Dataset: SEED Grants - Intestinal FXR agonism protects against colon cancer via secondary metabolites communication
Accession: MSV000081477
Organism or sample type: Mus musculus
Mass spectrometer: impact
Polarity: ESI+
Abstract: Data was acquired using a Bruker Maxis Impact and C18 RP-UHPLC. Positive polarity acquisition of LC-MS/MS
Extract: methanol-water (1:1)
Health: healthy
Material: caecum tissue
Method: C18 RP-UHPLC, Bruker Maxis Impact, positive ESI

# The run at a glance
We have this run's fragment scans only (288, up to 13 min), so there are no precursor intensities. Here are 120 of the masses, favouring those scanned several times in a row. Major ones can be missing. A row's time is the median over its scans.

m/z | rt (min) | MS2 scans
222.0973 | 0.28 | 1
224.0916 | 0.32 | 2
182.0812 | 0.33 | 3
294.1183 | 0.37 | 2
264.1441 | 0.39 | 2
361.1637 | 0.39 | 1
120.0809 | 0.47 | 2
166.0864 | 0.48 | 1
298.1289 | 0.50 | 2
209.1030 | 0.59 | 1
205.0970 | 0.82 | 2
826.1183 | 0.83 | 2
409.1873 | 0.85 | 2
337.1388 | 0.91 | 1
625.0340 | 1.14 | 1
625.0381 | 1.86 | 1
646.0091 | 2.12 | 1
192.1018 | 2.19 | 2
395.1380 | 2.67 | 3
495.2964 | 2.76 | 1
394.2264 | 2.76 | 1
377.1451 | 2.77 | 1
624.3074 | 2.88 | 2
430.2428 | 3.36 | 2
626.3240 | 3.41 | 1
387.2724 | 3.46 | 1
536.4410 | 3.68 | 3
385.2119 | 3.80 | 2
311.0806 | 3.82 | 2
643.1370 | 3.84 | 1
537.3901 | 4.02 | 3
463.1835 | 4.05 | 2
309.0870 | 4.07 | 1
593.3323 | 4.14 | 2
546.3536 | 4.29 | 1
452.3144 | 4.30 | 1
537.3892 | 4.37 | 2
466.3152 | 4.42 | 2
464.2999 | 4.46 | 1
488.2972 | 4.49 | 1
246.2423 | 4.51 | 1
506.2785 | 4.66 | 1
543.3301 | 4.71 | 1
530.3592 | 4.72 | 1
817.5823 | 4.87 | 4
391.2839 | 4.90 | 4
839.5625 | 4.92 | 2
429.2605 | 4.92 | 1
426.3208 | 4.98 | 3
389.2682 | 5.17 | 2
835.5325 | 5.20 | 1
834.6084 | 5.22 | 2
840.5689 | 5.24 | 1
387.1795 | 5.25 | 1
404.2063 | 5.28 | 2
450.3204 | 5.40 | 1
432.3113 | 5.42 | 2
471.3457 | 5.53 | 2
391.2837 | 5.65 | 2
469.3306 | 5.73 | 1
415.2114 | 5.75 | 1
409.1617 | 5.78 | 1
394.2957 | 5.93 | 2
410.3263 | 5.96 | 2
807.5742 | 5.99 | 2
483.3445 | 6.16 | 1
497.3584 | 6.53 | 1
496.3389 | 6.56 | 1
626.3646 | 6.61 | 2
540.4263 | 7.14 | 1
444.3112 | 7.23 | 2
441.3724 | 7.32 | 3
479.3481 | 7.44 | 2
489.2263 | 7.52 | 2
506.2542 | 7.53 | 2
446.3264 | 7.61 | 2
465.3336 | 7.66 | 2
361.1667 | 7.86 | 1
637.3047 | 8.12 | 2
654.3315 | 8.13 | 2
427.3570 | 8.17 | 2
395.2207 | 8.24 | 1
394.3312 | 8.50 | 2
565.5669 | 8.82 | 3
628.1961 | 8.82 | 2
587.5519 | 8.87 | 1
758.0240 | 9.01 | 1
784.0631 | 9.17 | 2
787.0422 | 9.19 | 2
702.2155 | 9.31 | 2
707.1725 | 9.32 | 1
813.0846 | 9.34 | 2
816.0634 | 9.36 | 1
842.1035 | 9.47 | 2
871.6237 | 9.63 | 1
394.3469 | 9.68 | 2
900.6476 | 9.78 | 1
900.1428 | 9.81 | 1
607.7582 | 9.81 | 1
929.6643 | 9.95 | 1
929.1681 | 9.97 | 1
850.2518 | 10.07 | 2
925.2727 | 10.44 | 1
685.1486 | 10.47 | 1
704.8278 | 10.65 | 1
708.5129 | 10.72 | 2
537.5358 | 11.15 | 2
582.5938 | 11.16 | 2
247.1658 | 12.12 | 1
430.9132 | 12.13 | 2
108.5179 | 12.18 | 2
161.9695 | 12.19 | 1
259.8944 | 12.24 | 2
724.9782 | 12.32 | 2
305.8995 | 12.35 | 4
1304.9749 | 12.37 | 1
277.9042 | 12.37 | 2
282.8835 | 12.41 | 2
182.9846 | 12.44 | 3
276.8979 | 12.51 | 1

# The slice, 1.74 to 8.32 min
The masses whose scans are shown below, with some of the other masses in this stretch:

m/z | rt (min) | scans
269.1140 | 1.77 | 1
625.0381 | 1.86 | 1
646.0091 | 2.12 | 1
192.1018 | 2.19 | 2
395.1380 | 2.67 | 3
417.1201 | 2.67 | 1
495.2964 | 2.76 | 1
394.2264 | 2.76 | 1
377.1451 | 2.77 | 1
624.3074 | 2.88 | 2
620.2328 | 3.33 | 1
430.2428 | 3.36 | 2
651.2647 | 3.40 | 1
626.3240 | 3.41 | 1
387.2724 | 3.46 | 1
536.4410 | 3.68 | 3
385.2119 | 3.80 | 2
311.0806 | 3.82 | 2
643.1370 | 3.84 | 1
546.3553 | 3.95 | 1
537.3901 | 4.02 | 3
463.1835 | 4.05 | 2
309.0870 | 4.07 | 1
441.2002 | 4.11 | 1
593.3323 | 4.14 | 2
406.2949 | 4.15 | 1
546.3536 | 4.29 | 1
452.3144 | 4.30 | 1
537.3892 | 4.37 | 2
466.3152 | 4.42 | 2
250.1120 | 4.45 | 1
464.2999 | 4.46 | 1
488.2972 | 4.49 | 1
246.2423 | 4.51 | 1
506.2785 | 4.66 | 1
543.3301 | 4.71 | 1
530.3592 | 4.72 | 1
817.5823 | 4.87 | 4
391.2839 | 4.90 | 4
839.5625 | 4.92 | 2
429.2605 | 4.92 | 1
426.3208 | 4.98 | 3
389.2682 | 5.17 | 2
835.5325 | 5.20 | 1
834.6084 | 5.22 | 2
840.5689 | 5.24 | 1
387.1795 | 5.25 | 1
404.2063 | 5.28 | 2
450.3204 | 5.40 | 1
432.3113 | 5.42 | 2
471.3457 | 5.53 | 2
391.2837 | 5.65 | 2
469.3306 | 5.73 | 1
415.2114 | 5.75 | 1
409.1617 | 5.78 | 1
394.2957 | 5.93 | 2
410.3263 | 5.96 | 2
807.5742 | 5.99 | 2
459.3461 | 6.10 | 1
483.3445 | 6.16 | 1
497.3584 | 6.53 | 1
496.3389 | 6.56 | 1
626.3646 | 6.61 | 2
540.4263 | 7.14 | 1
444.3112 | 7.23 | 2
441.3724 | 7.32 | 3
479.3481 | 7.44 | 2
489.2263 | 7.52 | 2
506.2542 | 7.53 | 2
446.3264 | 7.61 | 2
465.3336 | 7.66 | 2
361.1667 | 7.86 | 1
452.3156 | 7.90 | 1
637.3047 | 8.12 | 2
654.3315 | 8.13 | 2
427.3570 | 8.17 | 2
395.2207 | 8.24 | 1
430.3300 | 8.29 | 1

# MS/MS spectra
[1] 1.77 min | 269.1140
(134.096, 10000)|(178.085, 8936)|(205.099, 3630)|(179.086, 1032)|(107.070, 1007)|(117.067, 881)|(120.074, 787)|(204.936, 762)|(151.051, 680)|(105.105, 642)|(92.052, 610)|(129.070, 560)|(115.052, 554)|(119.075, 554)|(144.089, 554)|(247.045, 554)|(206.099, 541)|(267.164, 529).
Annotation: Ion C12H17N2O5+, likely [M+H]+ of C12H16N2O5; structure open. Estimated probability 0.89.
Possible structures for C12H16N2O5 [M+H]+ (probability):
0.19 NC(CCCCn1c(C=O)ccc1C(=O)O)C(=O)O (in silico)
0.81 not listed
Fragment ions:
m/z 107.070 C4H11O3+
m/z 129.070 C10H9+
m/z 134.096 C9H12N+
m/z 151.051 C7H7N2O2+
m/z 178.085 C10H12NO2+ (C2H5NO3 lost)

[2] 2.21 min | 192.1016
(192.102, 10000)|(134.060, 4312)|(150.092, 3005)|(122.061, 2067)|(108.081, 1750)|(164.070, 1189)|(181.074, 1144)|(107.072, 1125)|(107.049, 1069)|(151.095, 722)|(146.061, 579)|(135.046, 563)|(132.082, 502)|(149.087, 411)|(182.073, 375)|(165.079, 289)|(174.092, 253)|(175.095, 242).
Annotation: The ion is C11H14NO2+. A better scan would help confirm this. Estimated probability 0.98.
Fragment ions:
m/z 107.049 C7H7O+ (C4H7NO lost)
m/z 107.072 C7H9N+•
m/z 108.081 C7H10N+ (C4H4O2 lost)
m/z 134.060 C8H8NO+ (C3H6O lost)
m/z 146.061 C9H8NO+ (C2H6O lost)
m/z 150.092 C9H12NO+ (C2H2O lost)
m/z 164.070 C9H10NO2+ (C2H4 lost)
m/z 174.092 C11H12NO+ (H2O lost)
m/z 192.102 C11H14NO2+ precursor

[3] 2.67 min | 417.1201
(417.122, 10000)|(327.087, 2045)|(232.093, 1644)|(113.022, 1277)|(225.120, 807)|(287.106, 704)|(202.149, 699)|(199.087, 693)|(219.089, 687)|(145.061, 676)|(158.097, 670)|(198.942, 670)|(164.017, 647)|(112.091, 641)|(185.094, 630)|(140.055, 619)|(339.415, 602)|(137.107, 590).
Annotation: Ion C17H22N4NaO5S+, likely [M+Na]+ of C17H22N4O5S; structure open. This ion alone may not settle the call. Estimated probability 0.88.
Fragment ions:
m/z 113.022 C3H3N3O2+•
m/z 137.107 C8H13N2+
m/z 140.055 C3H10NO5+
m/z 158.097 C11H12N+
m/z 164.017 C8H6NOS+
m/z 185.094 C11H14NaO+
m/z 198.942 C3N2NaO5S+
m/z 232.093 C8H14N3O5+
m/z 287.106 C12H19N2O4S+
m/z 327.087 C14H16N4NaO2S+ (C3H6O3 lost)
m/z 417.122 C17H22N4NaO5S+ precursor

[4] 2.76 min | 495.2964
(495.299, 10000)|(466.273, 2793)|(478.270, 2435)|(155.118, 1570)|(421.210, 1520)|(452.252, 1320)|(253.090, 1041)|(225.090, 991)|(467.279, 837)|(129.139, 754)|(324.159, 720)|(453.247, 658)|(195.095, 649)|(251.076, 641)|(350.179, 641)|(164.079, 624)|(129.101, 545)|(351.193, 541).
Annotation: The ion is C28H39N4O4+. A better scan would help confirm this.

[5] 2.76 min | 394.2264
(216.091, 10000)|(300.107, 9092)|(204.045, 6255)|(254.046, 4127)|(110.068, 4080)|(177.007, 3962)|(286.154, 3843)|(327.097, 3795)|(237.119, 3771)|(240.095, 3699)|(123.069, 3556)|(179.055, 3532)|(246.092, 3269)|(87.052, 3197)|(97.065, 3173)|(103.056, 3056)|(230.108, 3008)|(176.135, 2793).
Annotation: Fragments with one fitting formula: 97.065 C6H9O+. No confident formula. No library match.

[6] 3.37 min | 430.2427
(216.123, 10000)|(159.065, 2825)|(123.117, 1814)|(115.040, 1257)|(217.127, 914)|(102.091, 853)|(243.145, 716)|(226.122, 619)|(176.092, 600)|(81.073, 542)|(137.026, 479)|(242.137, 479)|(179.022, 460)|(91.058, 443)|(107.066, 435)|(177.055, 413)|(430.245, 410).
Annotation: [M+H]+ of C21H35NO8, probably COC(=O)CCC(=O)OCCN1C(C)(C)CC(OC(=O)CCC(=O)OC)CC1(C)C. Estimated probability 0.74.
Possible structures for C21H35NO8 [M+H]+ (probability):
0.74 COC(=O)CCC(=O)OCCN1C(C)(C)CC(OC(=O)CCC(=O)OC)CC1(C)C
0.26 not listed
Fragment ions:
m/z 102.091 C5H12NO+
m/z 123.117 C9H15+
m/z 159.065 C7H11O4+ (*CCOC(=O)CCC(=O)OC)
m/z 176.092 C7H14NO4+
m/z 177.055 C10H9O3+
m/z 216.123 C10H18NO4+
m/z 226.122 C15H16NO+
m/z 430.245 C21H36NO8+ precursor

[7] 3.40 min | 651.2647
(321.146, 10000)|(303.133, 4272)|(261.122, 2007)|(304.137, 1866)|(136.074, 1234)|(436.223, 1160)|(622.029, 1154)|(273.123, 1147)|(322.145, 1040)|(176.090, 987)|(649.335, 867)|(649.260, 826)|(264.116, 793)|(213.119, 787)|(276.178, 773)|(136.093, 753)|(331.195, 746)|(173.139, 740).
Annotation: Formula C35H32F2N8O3 ([M+H]+), rings plus double bonds: 23. No structure assigned.
Fragment ions:
m/z 136.093 C6H12F2N+
m/z 173.139 C7H17N4O+
m/z 213.119 C11H15F2N2+
m/z 264.116 C10H16F2N3O3+
m/z 276.178 C9H22N7O3+
m/z 303.133 C9H16FN8O3+
m/z 322.145 C18H17FN5+
m/z 436.223 C26H26N7+

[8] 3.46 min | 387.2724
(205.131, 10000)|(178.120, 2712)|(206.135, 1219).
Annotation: The ion is C20H36N4NaO2+. Estimated probability 0.98.
Fragment ions:
m/z 178.120 C9H17NNaO+
m/z 205.131 C10H18N2NaO+

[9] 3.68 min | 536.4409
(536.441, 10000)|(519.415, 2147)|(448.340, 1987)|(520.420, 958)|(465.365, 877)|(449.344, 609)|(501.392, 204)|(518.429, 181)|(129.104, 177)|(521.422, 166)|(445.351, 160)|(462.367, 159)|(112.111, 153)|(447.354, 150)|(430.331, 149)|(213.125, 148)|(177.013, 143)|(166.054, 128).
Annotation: Ion C31H58N3O4+, likely [M+H]+ of C31H57N3O4; structure open. A better scan would help confirm this. Estimated probability 0.85.
Possible structures for C31H57N3O4 [M+H]+ (probability):
0.11 CC(CCC(=O)NCCCNCCCCN)C1CCC2C3C(O)C(O)C4CC(O)CCC4(C)C3CCC12C (in silico)
0.05 CC(CCC(=O)NCCCCNCCCN)C1CCC2C3C(O)C(O)C4CC(O)CCC4(C)C3CCC12C (in silico)
0.84 not listed
Fragment ions:
m/z 112.111 C7H14N+
m/z 448.340 C27H46NO4+ (C4H12N2 lost)
m/z 462.367 C27H48N3O3+ (C4H10O lost)
m/z 519.415 C31H55N2O4+ (NH3 lost)
m/z 536.441 C31H58N3O4+ precursor

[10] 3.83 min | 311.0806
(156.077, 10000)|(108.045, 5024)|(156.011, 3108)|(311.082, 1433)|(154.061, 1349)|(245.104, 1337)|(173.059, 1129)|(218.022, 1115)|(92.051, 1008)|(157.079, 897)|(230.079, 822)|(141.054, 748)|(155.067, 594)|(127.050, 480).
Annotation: [M+H]+ of C12H14N4O4S, probably Sulfadimethoxine, COc1cc(NS(=O)(=O)c2ccc(N)cc2)nc(OC)n1. Estimated probability 0.79. Class: Benzene and substituted derivatives.
Possible structures for C12H14N4O4S [M+H]+ (probability):
0.79 Sulfadimethoxine, COc1cc(NS(=O)(=O)c2ccc(N)cc2)nc(OC)n1
0.09 sulphamoprine, COc1cc(OC)nc(NS(=O)(=O)c2ccc(N)cc2)n1
0.05 Sulfadoxine, COc1ncnc(NS(=O)(=O)c2ccc(N)cc2)c1OC
0.07 not listed
Fragment ions:
m/z 108.045 C6H6NO+
m/z 127.050 C5H7N2O2+
m/z 154.061 C6H8N3O2+ (*Nc1cc(OC)nc(OC)n1)
m/z 156.011 C6H6NO2S+ (*S(=O)(=O)c1ccc(N)cc1)
m/z 156.077 C6H10N3O2+ (*Nc1cc(OC)nc(OC)n1)
m/z 173.059 C9H7N3O+•
m/z 218.022 C6H8N3O4S+ (*S(=O)(=O)Nc1cc(OC)nc(OC)n1)
m/z 245.104 C12H13N4O2+ (H2O2S lost)
m/z 311.082 C12H15N4O4S+ precursor

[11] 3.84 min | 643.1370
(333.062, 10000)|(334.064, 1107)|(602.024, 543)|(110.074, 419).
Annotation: Elutes with scan 10, and together they fit one molecule, C12H14N4O4S, as [M+H]+ there and [2M+Na]+ here. So this ion is probably C24H28N8NaO8S2+.

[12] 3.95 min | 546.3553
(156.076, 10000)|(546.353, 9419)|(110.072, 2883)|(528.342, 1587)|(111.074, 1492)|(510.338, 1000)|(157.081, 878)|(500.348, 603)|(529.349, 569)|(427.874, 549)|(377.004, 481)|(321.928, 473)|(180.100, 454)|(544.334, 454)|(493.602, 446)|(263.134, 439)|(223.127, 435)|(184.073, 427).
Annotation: Ion C30H48N3O6+, likely [M+H]+ of C30H47N3O6; structure open. A better scan would help confirm this. Estimated probability 0.74.
Fragment ions:
m/z 110.072 C5H8N3+
m/z 156.076 C6H10N3O2+
m/z 500.348 C29H46N3O4+ (CH2O2 lost)
m/z 528.342 C30H46N3O5+ (H2O lost)
m/z 546.353 C30H48N3O6+ precursor

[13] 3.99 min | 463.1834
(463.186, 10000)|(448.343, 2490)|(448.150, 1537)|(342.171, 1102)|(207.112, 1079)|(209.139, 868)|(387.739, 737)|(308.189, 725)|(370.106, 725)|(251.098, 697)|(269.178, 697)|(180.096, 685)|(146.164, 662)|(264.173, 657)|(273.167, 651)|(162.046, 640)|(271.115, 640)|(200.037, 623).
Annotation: Tentative composition C24H28N2NaO6+. This ion alone may not settle the call.

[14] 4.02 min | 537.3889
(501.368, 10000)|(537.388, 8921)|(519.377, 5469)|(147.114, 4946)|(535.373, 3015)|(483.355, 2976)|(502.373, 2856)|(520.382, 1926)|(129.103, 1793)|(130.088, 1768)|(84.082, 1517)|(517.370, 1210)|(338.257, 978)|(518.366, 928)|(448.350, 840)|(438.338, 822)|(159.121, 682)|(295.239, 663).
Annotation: Ion C30H53N2O6+, likely [M+H]+ of C30H52N2O6; structure open.

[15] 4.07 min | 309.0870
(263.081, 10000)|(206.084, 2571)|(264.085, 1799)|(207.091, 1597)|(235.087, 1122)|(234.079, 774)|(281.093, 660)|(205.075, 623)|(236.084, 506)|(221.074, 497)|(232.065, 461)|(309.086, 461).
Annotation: [M+H]+ of C17H12N2O4, probably Flazin, O=C(O)c1cc2c([nH]c3ccccc32)c(-c2ccc(CO)o2)n1. Estimated probability 0.80.
Possible structures for C17H12N2O4 [M+H]+ (probability):
0.80 Flazin, O=C(O)c1cc2c([nH]c3ccccc32)c(-c2ccc(CO)o2)n1
0.20 not listed
Fragment ions:
m/z 205.075 C14H9N2+
m/z 206.084 C14H10N2+•
m/z 207.091 C14H11N2+
m/z 235.087 C15H11N2O+ (C2H2O3 lost)
m/z 263.081 C16H11N2O2+ (CH2O2 lost)
m/z 281.093 C16H13N2O3+ (CO lost)
m/z 309.086 C17H13N2O4+ precursor

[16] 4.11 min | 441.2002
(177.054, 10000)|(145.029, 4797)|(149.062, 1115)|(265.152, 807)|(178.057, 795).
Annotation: Best structure, with high confidence: Diferuloyl putrescine, COc1cc(C=CC(=O)NCCCCNC(=O)C=Cc2ccc(O)c(OC)c2)ccc1O (C24H28N2O6, [M+H]+). Estimated probability 0.90. Class: Cinnamic acids and derivatives.
Possible structures for C24H28N2O6 [M+H]+ (probability):
0.90 Diferuloyl putrescine, COc1cc(C=CC(=O)NCCCCNC(=O)C=Cc2ccc(O)c(OC)c2)ccc1O
0.10 not listed
Fragment ions:
m/z 145.029 C9H5O2+
m/z 177.054 C10H9O3+ feruloyl acylium

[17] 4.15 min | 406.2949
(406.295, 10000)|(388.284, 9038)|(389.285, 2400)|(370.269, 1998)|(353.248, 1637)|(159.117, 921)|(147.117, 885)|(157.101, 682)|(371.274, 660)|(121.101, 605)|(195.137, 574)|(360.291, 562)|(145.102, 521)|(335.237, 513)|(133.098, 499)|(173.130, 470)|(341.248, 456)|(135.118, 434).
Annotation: Ion C24H40NO4+, likely [M+H]+ of C24H39NO4; structure open. Estimated probability 0.76.
Possible structures for C24H39NO4 [M+H]+ (probability):
0.13 CC(CCC(=O)O)C1CCC2C3C(=NO)CC4CC(O)CCC4(C)C3CCC12C
0.10 CC(CCC(=O)O)C1CCC2C3NC(=O)CC4CC(O)CCC4(C)C3CCC12C
0.06 CC(CCC(=O)O)C1CCC2C3CCC4CC(O)CCC4(C)C3CC(=O)NC12C
0.06 CC(CCC(=O)O)C1CCC2C3C(N)C(=O)C4CC(O)CCC4(C)C3CCC12C (in silico)
0.04 CC(CCC(=O)O)C1CCC2C1(C)CCC1C3(C)CCC(O)CC3CC(=O)C12N
0.61 not listed
Fragment ions:
m/z 121.101 C9H13+
m/z 145.102 C11H13+
m/z 147.117 C11H15+
m/z 157.101 C12H13+
m/z 159.117 C12H15+
m/z 335.237 C24H31O+
m/z 341.248 C23H33O2+
m/z 353.248 C24H33O2+ (2 H2O + NH3 lost)
m/z 388.284 C24H38NO3+ (H2O lost)
m/z 406.295 C24H40NO4+ precursor

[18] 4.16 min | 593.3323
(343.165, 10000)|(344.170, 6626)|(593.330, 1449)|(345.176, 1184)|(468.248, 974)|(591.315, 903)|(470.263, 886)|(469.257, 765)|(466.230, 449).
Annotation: Ion C33H45N4O6+, likely [M+H]+ of C33H44N4O6; structure open. Estimated probability 0.88.
Possible structures for C33H44N4O6 [M+H]+ (probability):
0.12 CCC1=C(C)C(=O)NC1CC1=NC(=Cc2[nH]c(CC3NC(=O)C(CC)C3C)c(C)c2CCC(=O)O)C(CCC(=O)O)=C1C (in silico)
0.04 CCC=C(C)C(Cc1[nH]c(C=C2N=C(CC3NC(=O)C(C)=C3CC)C(C)=C2CCC(=O)O)c(CCC(=O)O)c1C)NC=O
0.84 not listed
Fragment ions:
m/z 343.165 C19H23N2O4+
m/z 468.248 C26H34N3O5+
m/z 470.263 C26H36N3O5+
m/z 593.330 C33H45N4O6+ precursor

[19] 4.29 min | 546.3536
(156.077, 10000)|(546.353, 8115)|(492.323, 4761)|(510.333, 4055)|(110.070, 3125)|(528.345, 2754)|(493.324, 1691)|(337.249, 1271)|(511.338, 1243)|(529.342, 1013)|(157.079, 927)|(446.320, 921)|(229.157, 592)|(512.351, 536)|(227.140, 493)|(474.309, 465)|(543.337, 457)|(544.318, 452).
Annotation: Level 2: His-CA | C30H47N3O6 | [M+H]+ | [nH]1cnc(CC(NC(=O)CCC(C)C2CCC3C4C(O)CC5CC(O)CCC5(C)C4CC(O)C23C)C(=O)O)c1.
Fragment ions:
m/z 156.077 C6H10N3O2+ (*NC(Cc1c[nH]cn1)C(=O)O)
m/z 492.323 C30H42N3O3+ (3 H2O lost)
m/z 510.333 C30H44N3O4+ (2 H2O lost)
m/z 528.345 C30H46N3O5+ (H2O lost)
m/z 546.353 C30H48N3O6+ precursor

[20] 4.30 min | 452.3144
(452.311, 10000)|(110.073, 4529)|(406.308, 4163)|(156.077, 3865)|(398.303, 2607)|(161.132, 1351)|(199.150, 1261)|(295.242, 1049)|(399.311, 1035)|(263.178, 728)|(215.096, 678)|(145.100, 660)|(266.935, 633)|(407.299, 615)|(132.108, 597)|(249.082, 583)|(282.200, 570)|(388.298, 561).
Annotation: Neutral losses: CH2O2 + H2O to 388.298. Fragments with one fitting formula: 161.132 C12H17+. No confident formula. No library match.

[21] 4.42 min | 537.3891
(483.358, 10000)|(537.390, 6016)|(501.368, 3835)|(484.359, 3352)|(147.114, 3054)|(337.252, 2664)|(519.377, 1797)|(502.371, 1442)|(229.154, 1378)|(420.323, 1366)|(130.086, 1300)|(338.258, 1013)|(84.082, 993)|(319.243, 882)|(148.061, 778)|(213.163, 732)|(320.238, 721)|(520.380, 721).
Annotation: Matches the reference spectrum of Lys-CA. Formula C30H52N2O6, ion [M+H]+, structure CC(CCC(=O)NC(CCCCN)C(=O)O)C1CCC2C3C(O)CC4CC(O)CCC4(C)C3CC(O)C12C.
Fragment ions:
m/z 130.086 C6H12NO2+ (*C(CCCCN)C(=O)O)
m/z 213.163 C16H21+
m/z 229.154 C11H21N2O3+ (*C(C)CCC(=O)NC(CCCCN)C(=O)O)
m/z 420.323 C26H44O4+•
m/z 483.358 C30H47N2O3+ (3 H2O lost)
m/z 501.368 C30H49N2O4+ (2 H2O lost)
m/z 519.377 C30H51N2O5+ (H2O lost)
m/z 537.390 C30H53N2O6+ precursor

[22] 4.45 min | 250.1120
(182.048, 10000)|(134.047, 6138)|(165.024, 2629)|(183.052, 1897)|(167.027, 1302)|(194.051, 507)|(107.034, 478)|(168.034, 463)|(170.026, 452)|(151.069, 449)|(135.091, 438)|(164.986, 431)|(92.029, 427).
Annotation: Tentative composition C11H16N5S+. A better scan would help confirm this.

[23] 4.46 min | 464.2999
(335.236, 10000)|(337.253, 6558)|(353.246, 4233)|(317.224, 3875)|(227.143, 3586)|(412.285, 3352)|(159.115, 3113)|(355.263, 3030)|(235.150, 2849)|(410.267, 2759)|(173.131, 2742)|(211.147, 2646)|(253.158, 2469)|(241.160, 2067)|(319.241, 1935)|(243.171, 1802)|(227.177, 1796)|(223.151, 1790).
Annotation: The ion is C26H42NO6+.

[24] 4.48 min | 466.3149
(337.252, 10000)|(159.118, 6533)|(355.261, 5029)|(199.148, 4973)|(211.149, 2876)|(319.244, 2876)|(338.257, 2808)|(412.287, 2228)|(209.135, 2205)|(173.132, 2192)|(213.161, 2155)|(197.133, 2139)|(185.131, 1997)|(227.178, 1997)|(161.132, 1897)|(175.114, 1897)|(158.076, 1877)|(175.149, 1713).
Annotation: The ion is C26H44NO6+. A better scan would help confirm this.

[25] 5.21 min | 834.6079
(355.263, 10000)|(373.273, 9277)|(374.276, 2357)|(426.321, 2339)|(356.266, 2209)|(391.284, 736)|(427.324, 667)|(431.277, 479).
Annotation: The ion is C48H84NO10+. Estimated probability 0.97.
Fragment ions:
m/z 355.263 C24H35O2+
m/z 373.273 C24H37O3+
m/z 391.284 C24H39O4+
m/z 426.321 C24H44NO5+

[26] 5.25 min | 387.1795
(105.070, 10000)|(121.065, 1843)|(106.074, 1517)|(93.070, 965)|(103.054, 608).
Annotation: Tentatively Cc1ccc(C2OC3COC(c4ccc(C)cc4)OC3C(C(O)CO)O2)cc1 (C22H26O6, [M+H]+). Estimated probability 0.51.
Possible structures for C22H26O6 [M+H]+ (probability):
0.51 Cc1ccc(C2OC3COC(c4ccc(C)cc4)OC3C(C(O)CO)O2)cc1
0.05 Cc1ccc(C2OCC(C3OC(c4ccc(C)cc4)OC3C(O)CO)O2)cc1
0.04 Cc1ccc(C2OCC(C(O)C(O)C3COC(c4ccc(C)cc4)O3)O2)cc1
0.40 not listed
Fragment ions:
m/z 93.070 C7H9+
m/z 103.054 C8H7+
m/z 105.070 C8H9+
m/z 121.065 C8H9O+

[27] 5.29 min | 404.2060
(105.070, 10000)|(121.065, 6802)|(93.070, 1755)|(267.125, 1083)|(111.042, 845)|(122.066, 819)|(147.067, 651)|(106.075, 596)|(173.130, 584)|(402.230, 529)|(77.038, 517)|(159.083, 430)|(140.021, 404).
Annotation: Comes out with scan 26, and together they fit one molecule, C22H26O6, as [M+H]+ there and [M+NH4]+ here. So this ion is probably C22H30NO6+.
Possible structures for C22H26O6 [M+NH4]+ (probability):
0.46 Cc1ccc(C2OC3COC(c4ccc(C)cc4)OC3C(C(O)CO)O2)cc1
0.08 Cc1ccc(C2OCC(C(O)C(O)C3COC(c4ccc(C)cc4)O3)O2)cc1
0.05 Cc1ccccc1C1OC2COC(c3ccccc3C)OC2C(C(O)CO)O1
0.05 Cc1ccc(C2OCC(C3OC(c4ccc(C)cc4)OC3C(O)CO)O2)cc1
0.36 not listed
Fragment ions:
m/z 77.038 C6H5+
m/z 93.070 C7H9+
m/z 105.070 C8H9+
m/z 121.065 C8H9O+
m/z 267.125 C17H17NO2+•

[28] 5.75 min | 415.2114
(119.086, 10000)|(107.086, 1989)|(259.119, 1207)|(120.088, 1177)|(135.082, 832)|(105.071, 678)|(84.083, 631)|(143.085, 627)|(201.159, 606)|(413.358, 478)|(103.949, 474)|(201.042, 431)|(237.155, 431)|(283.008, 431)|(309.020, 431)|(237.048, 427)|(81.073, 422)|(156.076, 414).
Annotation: The ion is C24H31O6+. Estimated probability 0.98.
Fragment ions:
m/z 107.086 C8H11+
m/z 119.086 C9H11+
m/z 143.085 C11H11+

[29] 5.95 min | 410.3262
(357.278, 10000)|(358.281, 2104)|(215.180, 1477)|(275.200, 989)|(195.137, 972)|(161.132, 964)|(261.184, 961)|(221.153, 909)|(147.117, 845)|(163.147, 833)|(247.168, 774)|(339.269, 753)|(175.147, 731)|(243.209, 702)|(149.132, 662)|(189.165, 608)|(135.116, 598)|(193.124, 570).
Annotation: [M+NH4]+ of C24H40O4; probably Deoxycholic acid, CC(CCC(=O)O)C1CCC2C3CCC4CC(O)CCC4(C)C3CC(O)C12C or a near isomer. Estimated probability 0.83. Class: Steroids and steroid derivatives.
Possible structures for C24H40O4 [M+NH4]+ (probability):
0.40 Deoxycholic acid, CC(CCC(=O)O)C1CCC2C3CCC4CC(O)CCC4(C)C3CC(O)C12C
0.08 Hyodeoxycholic acid, CC(CCC(=O)O)C1CCC2C3CC(O)C4CC(O)CCC4(C)C3CCC12C
0.08 ChenoDeoxyCholic acid, CC(CCC(=O)O)C1CCC2C3C(O)CC4CC(O)CCC4(C)C3CCC12C
0.04 CC(CCC(=O)O)C1CCC2C3CCC4CC(O)CCC4(C)C3C(O)CC12C
0.04 11beta,12beta-Dihydroxy-5beta-cholan-24-oic Acid, CC(CCC(=O)O)C1CCC2C3CCC4CCCCC4(C)C3C(O)C(O)C12C
0.36 not listed
Fragment ions:
m/z 135.116 C10H15+
m/z 147.117 C11H15+
m/z 149.132 C11H17+
m/z 161.132 C12H17+
m/z 163.147 C12H19+
m/z 175.147 C13H19+
m/z 195.137 C12H19O2+
m/z 215.180 C16H23+
m/z 221.153 C14H21O2+
m/z 339.269 C24H35O+
m/z 357.278 C24H37O2+ (2 H2O + NH3 lost)

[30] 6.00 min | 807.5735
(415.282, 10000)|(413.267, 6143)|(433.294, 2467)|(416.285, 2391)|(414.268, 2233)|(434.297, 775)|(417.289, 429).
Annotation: Elutes with scan 29, and the two masses fit one molecule, C24H40O4, as [M+NH4]+ there and [2M+Na]+ here. That would make the ion C48H80NaO8+.
Fragment ions:
m/z 413.267 C24H38NaO4+
m/z 415.282 C24H40NaO4+
m/z 433.294 C26H41O5+

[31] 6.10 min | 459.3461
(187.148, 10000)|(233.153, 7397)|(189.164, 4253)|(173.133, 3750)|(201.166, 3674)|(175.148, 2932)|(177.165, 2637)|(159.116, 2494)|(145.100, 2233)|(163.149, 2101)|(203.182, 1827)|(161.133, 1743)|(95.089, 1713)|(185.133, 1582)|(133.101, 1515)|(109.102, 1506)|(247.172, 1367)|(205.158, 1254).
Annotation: Ion C29H47O4+, likely [M+H]+ of C29H46O4; structure open. Estimated probability 0.96.
Fragment ions:
m/z 109.102 C8H13+
m/z 133.101 C10H13+
m/z 159.116 C12H15+
m/z 161.133 C12H17+
m/z 163.149 C12H19+
m/z 173.133 C13H17+
m/z 175.148 C13H19+
m/z 185.133 C14H17+
m/z 187.148 C14H19+
m/z 189.164 C14H21+
m/z 205.158 C14H21O+
m/z 233.153 C15H21O2+

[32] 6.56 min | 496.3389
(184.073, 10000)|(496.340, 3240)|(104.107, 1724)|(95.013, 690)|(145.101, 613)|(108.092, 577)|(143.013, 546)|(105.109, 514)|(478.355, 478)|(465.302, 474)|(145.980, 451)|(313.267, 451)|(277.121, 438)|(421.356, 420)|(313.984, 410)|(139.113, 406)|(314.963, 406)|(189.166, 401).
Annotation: [M+H]+ of LPC 16:0, C24H50NO7P (rule-based lipid annotation).
Fragment ions:
m/z 95.013 C5H3O2+
m/z 104.107 C5H14NO+
m/z 145.101 C11H13+
m/z 184.073 C5H15NO4P+
m/z 496.340 C24H51NO7P+ precursor

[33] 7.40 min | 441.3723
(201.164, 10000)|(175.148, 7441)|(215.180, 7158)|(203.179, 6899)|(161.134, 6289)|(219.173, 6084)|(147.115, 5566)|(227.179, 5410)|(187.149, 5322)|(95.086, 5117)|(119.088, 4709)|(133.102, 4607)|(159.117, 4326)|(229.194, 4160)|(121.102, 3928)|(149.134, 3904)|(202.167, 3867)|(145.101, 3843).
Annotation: The ion is C30H49O2+. Estimated probability 1.00.
Fragment ions:
m/z 95.086 C7H11+
m/z 121.102 C9H13+
m/z 133.102 C10H13+
m/z 145.101 C11H13+
m/z 159.117 C12H15+
m/z 175.148 C13H19+
m/z 187.149 C14H19+
m/z 201.164 C15H21+
m/z 203.179 C15H23+
m/z 215.180 C16H23+
m/z 227.179 C17H23+
m/z 229.194 C17H25+

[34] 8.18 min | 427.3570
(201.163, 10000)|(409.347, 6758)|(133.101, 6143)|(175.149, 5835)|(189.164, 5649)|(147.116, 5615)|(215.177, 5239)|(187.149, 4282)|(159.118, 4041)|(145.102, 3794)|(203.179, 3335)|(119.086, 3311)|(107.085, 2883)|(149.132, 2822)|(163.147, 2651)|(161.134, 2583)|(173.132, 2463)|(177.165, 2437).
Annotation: The ion is C29H47O2+. Estimated probability 1.00.
Fragment ions:
m/z 107.085 C8H11+
m/z 119.086 C9H11+
m/z 133.101 C10H13+
m/z 147.116 C11H15+
m/z 149.132 C11H17+
m/z 163.147 C12H19+
m/z 173.132 C13H17+
m/z 175.149 C13H19+
m/z 189.164 C14H21+
m/z 201.163 C15H21+
m/z 203.179 C15H23+
m/z 409.347 C29H45O+ (H2O lost)

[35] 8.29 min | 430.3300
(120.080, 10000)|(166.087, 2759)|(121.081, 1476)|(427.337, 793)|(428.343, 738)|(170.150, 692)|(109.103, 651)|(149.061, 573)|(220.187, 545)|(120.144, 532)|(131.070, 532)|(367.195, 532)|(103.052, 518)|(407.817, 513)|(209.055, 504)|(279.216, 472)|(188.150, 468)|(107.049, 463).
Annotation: The ion is C27H44NO3+. Estimated probability 0.96.
Fragment ions:
m/z 107.049 C7H7O+
m/z 120.080 C8H10N+
m/z 131.070 C6H11O3+
m/z 166.087 C9H12NO2+

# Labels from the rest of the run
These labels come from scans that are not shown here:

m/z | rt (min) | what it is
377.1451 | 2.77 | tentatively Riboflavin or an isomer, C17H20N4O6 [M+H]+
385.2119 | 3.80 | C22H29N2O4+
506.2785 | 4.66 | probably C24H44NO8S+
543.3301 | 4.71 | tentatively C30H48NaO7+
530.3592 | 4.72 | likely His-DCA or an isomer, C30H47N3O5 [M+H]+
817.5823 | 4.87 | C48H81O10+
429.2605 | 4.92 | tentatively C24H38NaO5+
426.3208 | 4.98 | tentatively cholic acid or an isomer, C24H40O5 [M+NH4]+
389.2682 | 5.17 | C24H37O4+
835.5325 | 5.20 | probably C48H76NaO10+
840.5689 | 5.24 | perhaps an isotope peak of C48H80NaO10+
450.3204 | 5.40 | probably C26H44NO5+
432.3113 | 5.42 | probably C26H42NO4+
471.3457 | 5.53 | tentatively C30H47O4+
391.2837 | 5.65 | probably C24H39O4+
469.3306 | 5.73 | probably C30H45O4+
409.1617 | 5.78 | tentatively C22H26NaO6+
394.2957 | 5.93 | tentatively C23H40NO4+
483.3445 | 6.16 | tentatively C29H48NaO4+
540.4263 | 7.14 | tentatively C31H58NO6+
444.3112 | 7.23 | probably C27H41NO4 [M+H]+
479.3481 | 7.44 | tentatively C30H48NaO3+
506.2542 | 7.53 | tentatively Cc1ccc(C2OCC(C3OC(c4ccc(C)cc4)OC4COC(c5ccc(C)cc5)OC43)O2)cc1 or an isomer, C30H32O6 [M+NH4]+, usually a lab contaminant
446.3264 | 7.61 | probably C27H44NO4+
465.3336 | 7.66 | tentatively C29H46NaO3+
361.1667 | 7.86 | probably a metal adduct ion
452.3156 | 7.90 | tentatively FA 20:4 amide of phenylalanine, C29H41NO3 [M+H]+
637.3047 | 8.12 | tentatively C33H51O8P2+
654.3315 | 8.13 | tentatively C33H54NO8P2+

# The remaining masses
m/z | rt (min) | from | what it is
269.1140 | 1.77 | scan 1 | probably C12H16N2O5 [M+H]+
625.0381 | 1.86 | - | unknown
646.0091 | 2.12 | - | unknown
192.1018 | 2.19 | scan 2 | probably C11H14NO2+
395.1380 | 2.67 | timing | probably [M+H]+ of the molecule that gives 417.1201 (C17H22N4O5S)
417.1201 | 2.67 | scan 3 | probably C17H22N4O5S [M+Na]+
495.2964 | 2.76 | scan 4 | probably C28H39N4O4+
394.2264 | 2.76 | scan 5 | unknown
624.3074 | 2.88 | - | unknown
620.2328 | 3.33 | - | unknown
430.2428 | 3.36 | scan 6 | likely COC(=O)CCC(=O)OCCN1C(C)(C)CC(OC(=O)CCC(=O)OC)CC1(C)C, C21H35NO8 [M+H]+, usually a lab contaminant
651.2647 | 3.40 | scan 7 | probably C35H32F2N8O3 [M+H]+
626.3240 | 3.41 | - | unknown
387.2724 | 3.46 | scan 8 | C20H36N4NaO2+
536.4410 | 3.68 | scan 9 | probably C31H57N3O4 [M+H]+
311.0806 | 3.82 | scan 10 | likely Sulfadimethoxine, C12H14N4O4S [M+H]+, often an added standard
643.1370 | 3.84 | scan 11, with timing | probably [2M+Na]+ of the molecule that gives 311.0806 (likely Sulfadimethoxine), often an added standard
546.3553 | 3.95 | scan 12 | probably C30H47N3O6 [M+H]+
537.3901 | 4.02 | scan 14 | probably C30H52N2O6 [M+H]+
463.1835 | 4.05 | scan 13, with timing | probably [M+Na]+ of the molecule that gives 441.2002 (Diferuloyl putrescine)
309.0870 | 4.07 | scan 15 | likely Flazin, C17H12N2O4 [M+H]+
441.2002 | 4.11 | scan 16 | Diferuloyl putrescine, C24H28N2O6 [M+H]+
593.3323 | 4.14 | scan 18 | probably C33H44N4O6 [M+H]+
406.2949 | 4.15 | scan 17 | probably C24H39NO4 [M+H]+
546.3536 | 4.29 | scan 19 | putatively His-CA, C30H47N3O6 [M+H]+
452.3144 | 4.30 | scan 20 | unknown
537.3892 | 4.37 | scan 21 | putatively Lys-CA, C30H52N2O6 [M+H]+
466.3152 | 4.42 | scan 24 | probably C26H44NO6+
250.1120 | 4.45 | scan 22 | tentatively C11H16N5S+
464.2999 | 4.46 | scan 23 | probably C26H42NO6+
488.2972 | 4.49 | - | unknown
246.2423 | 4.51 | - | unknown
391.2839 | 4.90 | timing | probably [M+H-H2O]+ of the molecule that gives 426.3208 (tentatively cholic acid or an isomer)
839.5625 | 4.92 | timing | probably [2M+Na]+ of the molecule that gives 426.3208 (tentatively cholic acid or an isomer)
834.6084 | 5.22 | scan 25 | C48H84NO10+
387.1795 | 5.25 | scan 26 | tentatively Cc1ccc(C2OC3COC(c4ccc(C)cc4)OC3C(C(O)CO)O2)cc1, C22H26O6 [M+H]+
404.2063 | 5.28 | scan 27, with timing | probably [M+NH4]+ of the molecule that gives 387.1795 (C22H26O6)
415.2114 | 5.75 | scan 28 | C24H31O6+
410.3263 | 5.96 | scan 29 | likely Deoxycholic acid or an isomer, C24H40O4 [M+NH4]+
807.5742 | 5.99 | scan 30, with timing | probably [2M+Na]+ of the molecule that gives 410.3263 (likely Deoxycholic acid or an isomer)
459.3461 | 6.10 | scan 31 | probably C29H46O4 [M+H]+
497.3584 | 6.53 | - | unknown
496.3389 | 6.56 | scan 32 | LPC 16:0, C24H50NO7P [M+H]+
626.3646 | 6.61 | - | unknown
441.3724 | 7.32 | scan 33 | C30H49O2+
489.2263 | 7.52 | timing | probably [M+H]+ of the molecule that gives 506.2542 (C30H32O6), usually a lab contaminant
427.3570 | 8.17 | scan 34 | C29H47O2+
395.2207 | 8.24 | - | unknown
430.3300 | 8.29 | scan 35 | C27H44NO3+

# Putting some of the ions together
- At 2.67 min, 2 masses probably come from one molecule, C17H22N4O5S: 417.1201 [M+Na]+ and 395.1380 [M+H]+.
- At 3.82 min, 2 masses probably come from one molecule, likely Sulfadimethoxine (C12H14N4O4S), often an added standard: 311.0806 [M+H]+ and 643.1370 [2M+Na]+.
- At 4.11 min, 2 masses probably come from one molecule, Diferuloyl putrescine (C24H28N2O6): 441.2002 [M+H]+ and 463.1835 [M+Na]+.
- At 4.98 min, 3 masses probably come from one molecule, tentatively cholic acid or an isomer (C24H40O5): 426.3208 [M+NH4]+, 391.2839 [M+H-H2O]+ and 839.5625 [2M+Na]+.
- At 5.25 min, 2 masses probably come from one molecule, tentatively Cc1ccc(C2OC3COC(c4ccc(C)cc4)OC3C(C(O)CO)O2)cc1 (C22H26O6): 387.1795 [M+H]+ and 404.2063 [M+NH4]+.
- At 5.96 min, 2 masses probably come from one molecule, likely Deoxycholic acid or an isomer (C24H40O4): 410.3263 [M+NH4]+ and 807.5742 [2M+Na]+.
- At 7.53 min, 2 masses probably come from one molecule, tentatively Cc1ccc(C2OCC(C3OC(c4ccc(C)cc4)OC4COC(c5ccc(C)cc5)OC43)O2)cc1 or an isomer (C30H32O6), usually a lab contaminant: 506.2542 [M+NH4]+ and 489.2263 [M+H]+.